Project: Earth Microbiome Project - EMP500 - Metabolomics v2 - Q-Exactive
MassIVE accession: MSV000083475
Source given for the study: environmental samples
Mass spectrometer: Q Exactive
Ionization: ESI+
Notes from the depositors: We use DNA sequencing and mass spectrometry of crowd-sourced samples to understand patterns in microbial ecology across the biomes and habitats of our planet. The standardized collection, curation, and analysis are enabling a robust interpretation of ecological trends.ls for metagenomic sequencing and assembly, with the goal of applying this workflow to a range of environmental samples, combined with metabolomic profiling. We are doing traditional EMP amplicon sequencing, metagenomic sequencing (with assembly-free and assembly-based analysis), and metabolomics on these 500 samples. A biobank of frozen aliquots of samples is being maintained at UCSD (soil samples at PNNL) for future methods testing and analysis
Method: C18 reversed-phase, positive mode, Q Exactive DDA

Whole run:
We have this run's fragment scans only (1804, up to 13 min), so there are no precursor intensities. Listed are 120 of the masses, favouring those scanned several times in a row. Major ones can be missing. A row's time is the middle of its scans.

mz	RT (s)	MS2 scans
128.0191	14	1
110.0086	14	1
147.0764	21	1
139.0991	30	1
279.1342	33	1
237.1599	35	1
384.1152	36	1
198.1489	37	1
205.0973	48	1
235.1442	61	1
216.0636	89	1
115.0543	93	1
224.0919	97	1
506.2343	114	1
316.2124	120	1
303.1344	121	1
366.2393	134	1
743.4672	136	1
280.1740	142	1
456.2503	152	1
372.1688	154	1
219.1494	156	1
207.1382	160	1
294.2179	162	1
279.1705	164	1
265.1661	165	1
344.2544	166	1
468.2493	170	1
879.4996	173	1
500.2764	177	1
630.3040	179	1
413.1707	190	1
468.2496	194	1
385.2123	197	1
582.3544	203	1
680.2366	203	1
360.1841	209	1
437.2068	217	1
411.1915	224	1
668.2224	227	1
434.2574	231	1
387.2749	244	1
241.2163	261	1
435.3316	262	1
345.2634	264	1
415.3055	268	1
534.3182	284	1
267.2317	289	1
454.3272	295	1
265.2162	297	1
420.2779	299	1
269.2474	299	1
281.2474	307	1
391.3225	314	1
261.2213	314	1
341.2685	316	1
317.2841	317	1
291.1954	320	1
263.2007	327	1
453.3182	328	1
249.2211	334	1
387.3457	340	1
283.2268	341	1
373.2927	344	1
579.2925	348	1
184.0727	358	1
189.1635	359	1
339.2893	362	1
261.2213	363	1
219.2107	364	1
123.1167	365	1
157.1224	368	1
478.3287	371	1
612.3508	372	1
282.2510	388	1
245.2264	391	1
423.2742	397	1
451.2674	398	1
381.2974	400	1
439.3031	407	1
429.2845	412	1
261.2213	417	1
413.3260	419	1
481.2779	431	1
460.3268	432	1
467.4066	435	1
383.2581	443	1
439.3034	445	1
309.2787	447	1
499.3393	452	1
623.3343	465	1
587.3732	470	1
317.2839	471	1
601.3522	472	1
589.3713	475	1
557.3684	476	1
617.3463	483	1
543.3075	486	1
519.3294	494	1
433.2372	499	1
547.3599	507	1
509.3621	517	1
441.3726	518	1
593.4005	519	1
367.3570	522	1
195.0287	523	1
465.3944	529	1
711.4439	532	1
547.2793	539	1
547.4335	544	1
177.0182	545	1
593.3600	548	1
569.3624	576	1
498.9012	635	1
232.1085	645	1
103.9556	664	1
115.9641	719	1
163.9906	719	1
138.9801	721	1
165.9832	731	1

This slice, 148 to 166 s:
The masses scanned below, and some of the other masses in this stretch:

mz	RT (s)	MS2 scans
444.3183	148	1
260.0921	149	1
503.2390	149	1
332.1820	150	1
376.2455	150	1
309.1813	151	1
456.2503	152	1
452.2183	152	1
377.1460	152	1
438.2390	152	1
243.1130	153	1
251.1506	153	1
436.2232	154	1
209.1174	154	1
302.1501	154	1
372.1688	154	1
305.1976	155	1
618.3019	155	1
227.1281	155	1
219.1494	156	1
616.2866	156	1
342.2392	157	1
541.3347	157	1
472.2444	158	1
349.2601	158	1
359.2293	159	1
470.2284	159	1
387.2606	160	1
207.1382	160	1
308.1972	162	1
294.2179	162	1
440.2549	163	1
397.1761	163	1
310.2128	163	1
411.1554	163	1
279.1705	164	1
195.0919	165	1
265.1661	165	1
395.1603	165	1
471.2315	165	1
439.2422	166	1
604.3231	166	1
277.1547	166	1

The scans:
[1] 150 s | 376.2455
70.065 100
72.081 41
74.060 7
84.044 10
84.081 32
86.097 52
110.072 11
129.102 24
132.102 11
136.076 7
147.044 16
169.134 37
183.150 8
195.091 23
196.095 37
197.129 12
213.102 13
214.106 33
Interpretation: Low-mass fragments fit 169.134 C9H17N2O+, 136.076 C8H10NO+, 132.102 C6H14NO2+, 129.102 C6H13N2O+, 110.072 C5H8N3+, 86.097 C5H12N+, 84.081 C5H10N+, 84.044 C4H6NO+, 74.060 C3H8NO+, 72.081 C4H10N+, 70.065 C4H8N+.

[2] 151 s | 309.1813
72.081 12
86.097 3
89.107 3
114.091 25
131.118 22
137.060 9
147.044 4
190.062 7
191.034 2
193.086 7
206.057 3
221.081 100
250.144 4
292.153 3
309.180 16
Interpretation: Ion formula probably C16H25N2O4+. (p = 0.59).
Annotated peaks: 309.180: C16H25N2O4+ precursor; 221.081: C12H13O4+ (loss of C4H12N2); 193.086: C11H13O3+; 137.060: C8H9O2+; 131.118: C6H15N2O+; 114.091: C6H12NO+; 72.081: C4H10N+

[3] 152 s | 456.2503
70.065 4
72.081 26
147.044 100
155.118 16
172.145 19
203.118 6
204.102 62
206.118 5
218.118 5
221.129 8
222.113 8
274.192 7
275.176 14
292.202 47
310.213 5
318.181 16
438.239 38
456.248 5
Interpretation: C25H34N3O5+; most likely C25H33N3O5 as [M+H]+. No structure assigned. (p = 0.91).
Annotated peaks: 456.248: C25H34N3O5+ precursor; 438.239: C25H32N3O4+ (loss of H2O); 318.181: C17H24N3O3+; 310.213: C16H28N3O3+; 292.202: C16H26N3O2+; 275.176: C16H23N2O2+; 274.192: C16H24N3O+; 222.113: C12H16NO3+; 221.129: C12H17N2O2+; 218.118: C13H16NO2+; 206.118: C12H16NO2+; 204.102: C12H14NO2+; 203.118: C12H15N2O+; 172.145: C8H18N3O+; 155.118: C8H15N2O+; 147.044: C9H7O2+; 72.081: C4H10N+; 70.065: C4H8N+

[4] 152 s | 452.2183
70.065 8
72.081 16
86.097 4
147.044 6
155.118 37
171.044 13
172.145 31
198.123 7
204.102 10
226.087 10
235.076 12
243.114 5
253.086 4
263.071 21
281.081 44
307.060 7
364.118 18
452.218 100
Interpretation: C25H30N3O5+; most likely C25H29N3O5 as [M+H]+. No structure assigned. (p = 0.84).
Annotated peaks: 452.218: C25H30N3O5+ precursor; 364.118: C21H18NO5+ (loss of C4H12N2); 307.060: C18H11O5+; 281.081: C17H13O4+; 263.071: C17H11O3+; 253.086: C16H13O3+; 243.114: C14H15N2O2+; 235.076: C16H11O2+; 226.087: C14H12NO2+; 204.102: C12H14NO2+; 198.123: C9H16N3O2+; 172.145: C8H18N3O+; 171.044: C11H7O2+; 155.118: C8H15N2O+; 147.044: C9H7O2+; 86.097: C5H12N+; 72.081: C4H10N+; 70.065: C4H8N+

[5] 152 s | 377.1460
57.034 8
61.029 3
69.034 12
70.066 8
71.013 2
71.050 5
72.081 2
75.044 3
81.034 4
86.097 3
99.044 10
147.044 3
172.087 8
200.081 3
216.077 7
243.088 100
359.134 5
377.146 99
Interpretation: Level 2: Riboflavin | C17H20N4O6 | [M+H]+ | Cc1cc2nc3c(=O)[nH]c(=O)nc-3n(CC(O)C(O)C(O)CO)c2cc1C A positional isomer or stereoisomer could give the same spectrum.
Annotated peaks: 377.146: C17H21N4O6+ precursor; 359.134: C17H19N4O5+ (loss of H2O); 243.088: C12H11N4O2+ from *n1c2nc(=O)[nH]c(=O)c-2nc2cc(C)c(C)cc21; 216.077: C11H10N3O2+; 200.081: C11H10N3O+; 172.087: C10H10N3+; 99.044: C5H7O2+; 81.034: C5H5O+; 75.044: C3H7O2+; 71.050: C4H7O+; 71.013: C3H3O2+; 69.034: C4H5O+; 61.029: C2H5O2+; 57.034: C3H5O+

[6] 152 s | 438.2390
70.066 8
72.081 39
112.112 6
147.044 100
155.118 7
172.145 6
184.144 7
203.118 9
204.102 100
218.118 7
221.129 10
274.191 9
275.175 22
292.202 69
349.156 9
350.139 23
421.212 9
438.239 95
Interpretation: Composition C25H32N3O4+; not identified further. (p = 1.00).
Annotated peaks: 438.239: C25H32N3O4+ precursor; 421.212: C25H29N2O4+ (loss of NH3); 350.139: C21H20NO4+ (loss of C4H12N2); 349.156: C21H21N2O3+ (loss of C4H11NO); 292.202: C16H26N3O2+; 275.175: C16H23N2O2+; 274.191: C16H24N3O+; 221.129: C12H17N2O2+; 218.118: C13H16NO2+; 204.102: C12H14NO2+; 203.118: C12H15N2O+; 184.144: C9H18N3O+; 172.145: C8H18N3O+; 155.118: C8H15N2O+; 147.044: C9H7O2+; 112.112: C7H14N+; 72.081: C4H10N+; 70.066: C4H8N+

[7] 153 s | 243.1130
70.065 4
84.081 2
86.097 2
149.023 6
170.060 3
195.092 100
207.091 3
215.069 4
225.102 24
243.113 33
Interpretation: Tentatively Fusarindole C, OCCC(O)c1nccc2c1[nH]c1ccccc12 (C14H14N2O2, [M+H]+). (p = 0.66).
Annotated peaks: 243.113: C14H15N2O2+ precursor; 225.102: C14H13N2O+ (loss of H2O); 195.092: C13H11N2+ (loss of CH4O2)
Chance of each structure for C14H14N2O2 [M+H]+: Fusarindole C, OCCC(O)c1nccc2c1[nH]c1ccccc12: 66%; not listed: 34%

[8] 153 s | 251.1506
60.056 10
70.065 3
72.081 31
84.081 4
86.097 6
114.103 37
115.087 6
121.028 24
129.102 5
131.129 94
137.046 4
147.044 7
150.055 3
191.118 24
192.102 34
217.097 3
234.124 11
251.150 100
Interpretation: Composition C12H19N4O2+; not identified further. (p = 0.97).
Annotated peaks: 251.150: C12H19N4O2+ precursor; 234.124: C12H16N3O2+ (loss of NH3); 192.102: C11H14NO2+ (loss of CH5N3); 191.118: C11H15N2O+ (loss of CH4N2O); 147.044: C9H7O2+; 137.046: C5H5N4O+; 131.129: C5H15N4+; 129.102: C6H13N2O+; 121.028: C7H5O2+; 115.087: C5H11N2O+; 114.103: C5H12N3+; 86.097: C5H12N+; 84.081: C5H10N+; 72.081: C4H10N+

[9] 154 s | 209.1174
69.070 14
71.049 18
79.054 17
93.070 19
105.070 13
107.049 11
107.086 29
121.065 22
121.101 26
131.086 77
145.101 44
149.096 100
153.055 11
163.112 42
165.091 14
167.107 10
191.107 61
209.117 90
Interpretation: Composition C12H17O3+; not identified further. (p = 1.00).
Annotated peaks: 209.117: C12H17O3+ precursor; 191.107: C12H15O2+ (loss of H2O); 167.107: C10H15O2+ (loss of C2H2O); 165.091: C10H13O2+ (loss of C2H4O); 163.112: C11H15O+ (loss of CH2O2); 153.055: C8H9O3+ (loss of C4H8); 149.096: C10H13O+ (loss of C2H4O2); 145.101: C11H13+ (loss of CH2O2 + H2O); 131.086: C10H11+ (loss of C2H6O3); 121.065: C8H9O+ (loss of C4H8O2); 107.086: C8H11+; 107.049: C7H7O+; 105.070: C8H9+; 93.070: C7H9+; 79.054: C6H7+; 71.049: C4H7O+; 69.070: C5H9+

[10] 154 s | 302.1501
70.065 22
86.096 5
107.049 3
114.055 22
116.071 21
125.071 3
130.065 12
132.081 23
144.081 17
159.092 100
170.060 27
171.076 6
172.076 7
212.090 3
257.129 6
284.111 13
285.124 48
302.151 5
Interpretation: C16H19N3O3, [M+H]+: trp-pro or an isomer (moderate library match). c1ccc2[nH]cc(CC(N)C(=O)N3CCCC3C(=O)O)c2c1.
Annotated peaks: 302.151: C16H20N3O3+ precursor; 285.124: C16H17N2O3+ (loss of NH3); 257.129: C15H17N2O2+ (loss of CH3NO); 170.060: C11H8NO+; 159.092: C10H11N2+; 144.081: C10H10N+; 132.081: C9H10N+

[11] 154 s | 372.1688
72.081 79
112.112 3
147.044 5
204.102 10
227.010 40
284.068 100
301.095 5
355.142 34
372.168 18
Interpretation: Ion formula probably C17H27ClN3O4+. (p = 0.56).
Annotated peaks: 372.168: C17H27ClN3O4+ precursor; 355.142: C17H24ClN2O4+ (loss of NH3); 301.095: C13H18ClN2O4+ (loss of C4H9N); 284.068: C13H15ClNO4+ (loss of C4H12N2); 227.010: C10H8ClO4+; 204.102: C12H14NO2+; 147.044: C9H7O2+; 72.081: C4H10N+

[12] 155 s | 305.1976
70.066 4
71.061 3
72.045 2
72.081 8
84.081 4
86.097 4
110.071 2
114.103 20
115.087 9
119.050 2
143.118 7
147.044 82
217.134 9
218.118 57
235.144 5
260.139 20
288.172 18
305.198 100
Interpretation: C16H25N4O2+; most likely C16H24N4O2 as [M+H]+. No structure assigned. (p = 0.96).
Annotated peaks: 305.198: C16H25N4O2+ precursor; 260.139: C14H18N3O2+ (loss of C2H7N); 235.144: C13H19N2O2+ (loss of C3H6N2); 218.118: C13H16NO2+ (loss of C3H9N3); 217.134: C13H17N2O+ (loss of C3H8N2O); 147.044: C9H7O2+; 143.118: C7H15N2O+; 115.087: C5H11N2O+; 114.103: C5H12N3+; 86.097: C5H12N+; 84.081: C5H10N+; 72.081: C4H10N+; 70.066: C4H8N+

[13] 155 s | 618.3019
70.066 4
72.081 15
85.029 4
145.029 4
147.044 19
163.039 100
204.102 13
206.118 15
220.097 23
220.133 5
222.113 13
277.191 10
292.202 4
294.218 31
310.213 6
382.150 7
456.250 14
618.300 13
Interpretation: C31H44N3O10+; most likely C31H43N3O10 as [M+H]+. No structure assigned. (p = 0.95).
Annotated peaks: 618.300: C31H44N3O10+ precursor; 456.250: C25H34N3O5+; 382.150: C18H24NO8+; 310.213: C16H28N3O3+; 294.218: C16H28N3O2+; 277.191: C16H25N2O2+; 222.113: C12H16NO3+; 220.133: C13H18NO2+; 220.097: C12H14NO3+; 206.118: C12H16NO2+; 204.102: C12H14NO2+; 163.039: C9H7O3+; 147.044: C9H7O2+; 72.081: C4H10N+; 70.066: C4H8N+
Chance of each structure for C31H43N3O10 [M+H]+: O=C(C=Cc1ccc(O)c(OC2OC(CO)C(O)C(O)C2O)c1)NCCCNCCCCNC(=O)CCc1ccc(O)cc1 (in silico): 8%; O=C(C=Cc1ccc(OC2OC(CO)C(O)C(O)C2O)c(O)c1)NCCCNCCCCNC(=O)CCc1ccc(O)cc1 (in silico): 3%; O=C(C=Cc1ccc(O)c(O)c1)NCCCNCCCCNC(=O)CCc1ccc(OC2OC(CO)C(O)C(O)C2O)cc1 (in silico): 3%; not listed: 86%

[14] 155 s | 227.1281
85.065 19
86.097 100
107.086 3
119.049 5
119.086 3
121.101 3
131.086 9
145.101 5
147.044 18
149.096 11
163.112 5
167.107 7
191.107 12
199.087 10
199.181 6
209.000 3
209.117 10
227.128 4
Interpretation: Precursor loses 2 H2O to 191.107. Low-mass fragments fit 167.107 C10H15O2+, 163.112 C11H15O+, 149.096 C10H13O+, 86.097 C5H12N+, 85.065 C5H9O+.

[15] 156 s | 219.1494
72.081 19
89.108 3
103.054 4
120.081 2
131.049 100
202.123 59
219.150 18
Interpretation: Tentatively Cinnamoyl putrescin, NCCCCNC(=O)C=Cc1ccccc1 (C13H18N2O, [M+H]+). (p = 0.67).
Annotated peaks: 219.150: C13H19N2O+ precursor; 202.123: C13H16NO+ (loss of NH3); 131.049: C9H7O+ (loss of C4H12N2); 103.054: C8H7+; 72.081: C4H10N+
Chance of each structure for C13H18N2O [M+H]+: Cinnamoyl putrescin, NCCCCNC(=O)C=Cc1ccccc1: 67%; not listed: 33%

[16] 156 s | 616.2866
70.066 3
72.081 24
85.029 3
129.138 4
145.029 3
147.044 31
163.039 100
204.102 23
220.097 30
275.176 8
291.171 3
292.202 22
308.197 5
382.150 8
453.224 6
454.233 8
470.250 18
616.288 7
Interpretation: C31H42N3O10+; most likely C31H41N3O10 as [M+H]+. No structure assigned. (p = 0.74).
Annotated peaks: 616.288: C31H42N3O10+ precursor; 470.250: C22H36N3O8+; 454.233: C25H32N3O5+; 453.224: C22H33N2O8+; 382.150: C18H24NO8+; 308.197: C16H26N3O3+; 292.202: C16H26N3O2+; 275.176: C16H23N2O2+; 220.097: C12H14NO3+; 204.102: C12H14NO2+; 163.039: C9H7O3+; 147.044: C9H7O2+; 129.138: C7H17N2+; 72.081: C4H10N+

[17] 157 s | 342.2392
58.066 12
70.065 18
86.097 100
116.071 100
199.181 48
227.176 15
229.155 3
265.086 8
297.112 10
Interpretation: [M+H]+ of C17H31N3O4; a weak lead is Ile-Ile-Pro, CCC(C)C(N)C(=O)NC(C(=O)N1CCCC1C(=O)O)C(C)CC or something close to it. (p = 0.52). Likely class: Carboxylic acids and derivatives.
Annotated peaks: 227.176: C12H23N2O2+; 199.181: C11H23N2O+; 116.071: C5H10NO2+; 86.097: C5H12N+; 70.065: C4H8N+; 58.066: C3H8N+
Chance of each structure for C17H31N3O4 [M+H]+: Ile-Ile-Pro, CCC(C)C(N)C(=O)NC(C(=O)N1CCCC1C(=O)O)C(C)CC: 25%; Ile-Leu-Pro, CCC(C)C(N)C(=O)NC(CC(C)C)C(=O)N1CCCC1C(=O)O: 8%; Leu-Ile-Pro, CCC(C)C(NC(=O)C(N)CC(C)C)C(=O)N1CCCC1C(=O)O: 5%; Leu-Leu-Pro, CC(C)CC(N)C(=O)NC(CC(C)C)C(=O)N1CCCC1C(=O)O: 5%; not listed: 57%

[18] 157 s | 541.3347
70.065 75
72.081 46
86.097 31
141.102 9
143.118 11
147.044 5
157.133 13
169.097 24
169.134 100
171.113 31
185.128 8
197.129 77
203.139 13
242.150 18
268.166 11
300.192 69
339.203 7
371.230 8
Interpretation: Ion formula probably C25H45N6O7+. (p = 0.80).
Annotated peaks: 371.230: C17H31N4O5+; 339.203: C16H27N4O4+; 300.192: C14H26N3O4+; 268.166: C13H22N3O3+; 242.150: C11H20N3O3+; 203.139: C9H19N2O3+; 197.129: C10H17N2O2+; 185.128: C9H17N2O2+; 171.113: C8H15N2O2+; 169.134: C9H17N2O+; 169.097: C8H13N2O2+; 157.133: C8H17N2O+; 147.044: C9H7O2+; 143.118: C7H15N2O+; 141.102: C7H13N2O+; 86.097: C5H12N+; 72.081: C4H10N+; 70.065: C4H8N+

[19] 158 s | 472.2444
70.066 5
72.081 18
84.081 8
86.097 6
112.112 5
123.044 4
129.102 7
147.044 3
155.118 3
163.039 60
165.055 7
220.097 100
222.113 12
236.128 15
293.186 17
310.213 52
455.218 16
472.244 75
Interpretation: Composition C25H34N3O6+; not identified further. (p = 1.00). Likely class: Phenols.
Annotated peaks: 472.244: C25H34N3O6+ precursor; 455.218: C25H31N2O6+ (loss of NH3); 310.213: C16H28N3O3+; 293.186: C16H25N2O3+; 236.128: C13H18NO3+; 222.113: C12H16NO3+; 220.097: C12H14NO3+; 165.055: C9H9O3+; 163.039: C9H7O3+; 129.102: C6H13N2O+; 112.112: C7H14N+; 86.097: C5H12N+; 84.081: C5H10N+; 72.081: C4H10N+; 70.066: C4H8N+

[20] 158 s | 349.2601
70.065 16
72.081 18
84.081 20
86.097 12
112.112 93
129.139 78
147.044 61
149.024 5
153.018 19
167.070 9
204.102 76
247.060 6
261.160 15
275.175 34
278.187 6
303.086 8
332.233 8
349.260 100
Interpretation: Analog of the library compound (CCc1ccc(C(=O)NCCCNCCCCNCCCN)cc1); mass difference +13.9793, +O -H2. 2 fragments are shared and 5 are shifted. That gives C19H32N4O2 ([M+H]+). The scaffold is a hypothesis.
Annotated peaks: 349.260: C19H33N4O2+ precursor; 275.175: C16H23N2O2+ (loss of C3H10N2); 204.102: C12H14NO2+; 147.044: C9H7O2+; 129.139: C7H17N2+; 112.112: C7H14N+

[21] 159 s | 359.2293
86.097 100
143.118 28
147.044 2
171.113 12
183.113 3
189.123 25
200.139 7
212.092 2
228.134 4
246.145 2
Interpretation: C16H31N4O5+; most likely C16H30N4O5 as [M+H]+. No structure assigned. (p = 0.97). Likely class: Polypeptides.
Annotated peaks: 228.134: C10H18N3O3+; 200.139: C9H18N3O2+; 189.123: C8H17N2O3+; 171.113: C8H15N2O2+; 143.118: C7H15N2O+; 86.097: C5H12N+

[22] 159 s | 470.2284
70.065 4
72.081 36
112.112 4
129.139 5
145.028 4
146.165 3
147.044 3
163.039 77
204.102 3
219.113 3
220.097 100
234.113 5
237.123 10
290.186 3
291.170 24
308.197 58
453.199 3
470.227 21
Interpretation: [M+H]+ of C25H31N3O6; a weak lead is NCCCN(CCCCNC(=O)C=Cc1ccc(O)c(O)c1)C(=O)C=Cc1ccc(O)c(O)c1 or something close to it. (p = 0.52).
Annotated peaks: 470.227: C25H32N3O6+ precursor; 308.197: C16H26N3O3+; 291.170: C16H23N2O3+; 237.123: C12H17N2O3+; 234.113: C13H16NO3+; 220.097: C12H14NO3+; 163.039: C9H7O3+; 129.139: C7H17N2+; 72.081: C4H10N+

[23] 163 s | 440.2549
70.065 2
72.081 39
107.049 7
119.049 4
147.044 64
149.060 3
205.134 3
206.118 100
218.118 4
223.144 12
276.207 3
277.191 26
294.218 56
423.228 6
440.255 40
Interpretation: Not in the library, but it fragments like Dicoumaroyl Spermidine (O=C(C=Cc1ccc(O)cc1)NCCCCNCCCNC(=O)C=Cc1ccc(O)cc1) offset by +2.0157 = +H2. 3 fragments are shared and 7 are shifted. That gives C25H33N3O4 ([M+H]+). The formula is firmer than the structure.
Annotated peaks: 440.255: C25H34N3O4+ precursor; 423.228: C25H31N2O4+ (loss of NH3); 294.218: C16H28N3O2+; 277.191: C16H25N2O2+; 276.207: C16H26N3O+; 223.144: C12H19N2O2+; 206.118: C12H16NO2+; 205.134: C12H17N2O+; 149.060: C9H9O2+; 147.044: C9H7O2+; 119.049: C8H7O+; 72.081: C4H10N+

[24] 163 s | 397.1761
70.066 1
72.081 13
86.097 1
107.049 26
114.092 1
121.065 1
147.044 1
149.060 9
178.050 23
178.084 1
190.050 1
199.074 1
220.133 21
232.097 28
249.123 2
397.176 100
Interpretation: C22H25N2O5+; most likely C22H24N2O5 as [M+H]+. No structure assigned. (p = 0.73).
Annotated peaks: 397.176: C22H25N2O5+ precursor; 249.123: C13H17N2O3+; 232.097: C13H14NO3+; 220.133: C13H18NO2+; 178.050: C9H8NO3+; 149.060: C9H9O2+; 107.049: C7H7O+; 72.081: C4H10N+

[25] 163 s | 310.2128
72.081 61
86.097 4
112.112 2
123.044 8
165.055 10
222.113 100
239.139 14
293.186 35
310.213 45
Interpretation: Tentatively NCCCCNCCCNC(=O)CCc1ccc(O)c(O)c1 (C16H27N3O3, [M+H]+). (p = 0.55). Likely class: Phenols.
Annotated peaks: 310.213: C16H28N3O3+ precursor; 293.186: C16H25N2O3+ (loss of NH3); 239.139: C12H19N2O3+ (loss of C4H9N); 222.113: C12H16NO3+ (loss of C4H12N2); 165.055: C9H9O3+; 123.044: C7H7O2+; 86.097: C5H12N+; 72.081: C4H10N+
Chance of each structure for C16H27N3O3 [M+H]+: NCCCCNCCCNC(=O)CCc1ccc(O)c(O)c1: 55%; NCCCNCCCCNC(=O)CCc1ccc(O)c(O)c1: 27%; not listed: 18%

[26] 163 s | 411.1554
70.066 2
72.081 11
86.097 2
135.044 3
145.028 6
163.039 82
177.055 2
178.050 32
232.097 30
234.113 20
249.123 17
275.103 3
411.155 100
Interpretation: Ion formula probably C22H23N2O6+. (p = 0.76).
Annotated peaks: 411.155: C22H23N2O6+ precursor; 249.123: C13H17N2O3+; 234.113: C13H16NO3+; 232.097: C13H14NO3+; 178.050: C9H8NO3+; 163.039: C9H7O3+; 145.028: C9H5O2+; 72.081: C4H10N+

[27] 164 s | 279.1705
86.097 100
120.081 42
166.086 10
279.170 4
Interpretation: [M+H]+ of C15H22N2O3; a weak lead is H-Leu-Phe-OH, CC(C)CC(N)C(=O)NC(Cc1ccccc1)C(=O)O or something close to it. (p = 0.53).
Annotated peaks: 279.170: C15H23N2O3+ precursor; 166.086: C9H12NO2+; 120.081: C8H10N+; 86.097: C5H12N+

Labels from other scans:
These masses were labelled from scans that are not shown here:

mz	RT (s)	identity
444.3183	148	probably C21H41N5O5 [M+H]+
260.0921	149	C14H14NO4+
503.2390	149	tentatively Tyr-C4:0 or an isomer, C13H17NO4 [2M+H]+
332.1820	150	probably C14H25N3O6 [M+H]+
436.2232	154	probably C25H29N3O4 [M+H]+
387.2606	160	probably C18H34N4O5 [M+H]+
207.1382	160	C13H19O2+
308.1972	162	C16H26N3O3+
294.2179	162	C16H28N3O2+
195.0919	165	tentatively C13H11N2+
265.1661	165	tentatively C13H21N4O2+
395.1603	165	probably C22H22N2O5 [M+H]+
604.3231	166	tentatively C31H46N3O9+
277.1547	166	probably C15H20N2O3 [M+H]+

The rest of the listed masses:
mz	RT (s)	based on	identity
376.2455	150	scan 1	unlabelled
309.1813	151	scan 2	tentatively C16H25N2O4+
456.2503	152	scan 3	probably C25H33N3O5 [M+H]+
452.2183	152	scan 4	probably C25H29N3O5 [M+H]+
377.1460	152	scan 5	putatively Riboflavin, C17H20N4O6 [M+H]+
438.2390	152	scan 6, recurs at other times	C25H32N3O4+ (perhaps background, or a peak's tail)
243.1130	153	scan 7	tentatively Fusarindole C, C14H14N2O2 [M+H]+
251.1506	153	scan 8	C12H19N4O2+
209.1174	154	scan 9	C12H17O3+
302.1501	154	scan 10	tentatively trp-pro or an isomer, C16H19N3O3 [M+H]+
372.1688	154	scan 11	tentatively C17H27ClN3O4+
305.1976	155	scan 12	probably C16H24N4O2 [M+H]+
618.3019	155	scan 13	probably C31H43N3O10 [M+H]+
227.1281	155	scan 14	unlabelled
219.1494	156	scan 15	tentatively Cinnamoyl putrescin, C13H18N2O [M+H]+
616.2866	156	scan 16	probably C31H41N3O10 [M+H]+
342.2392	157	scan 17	tentatively Ile-Ile-Pro or an isomer, C17H31N3O4 [M+H]+
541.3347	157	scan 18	tentatively C25H45N6O7+
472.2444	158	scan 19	C25H34N3O6+
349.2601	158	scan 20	probably C19H32N4O2 [M+H]+
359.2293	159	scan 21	probably C16H30N4O5 [M+H]+
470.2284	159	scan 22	tentatively NCCCN(CCCCNC(=O)C=Cc1ccc(O)c(O)c1)C(=O)C=Cc1ccc(O)c(O)c1 or an isomer, C25H31N3O6 [M+H]+
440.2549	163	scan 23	probably C25H33N3O4 [M+H]+
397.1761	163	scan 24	probably C22H24N2O5 [M+H]+
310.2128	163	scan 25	tentatively NCCCCNCCCNC(=O)CCc1ccc(O)c(O)c1, C16H27N3O3 [M+H]+
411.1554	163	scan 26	tentatively C22H23N2O6+
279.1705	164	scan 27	tentatively H-Leu-Phe-OH or an isomer, C15H22N2O3 [M+H]+
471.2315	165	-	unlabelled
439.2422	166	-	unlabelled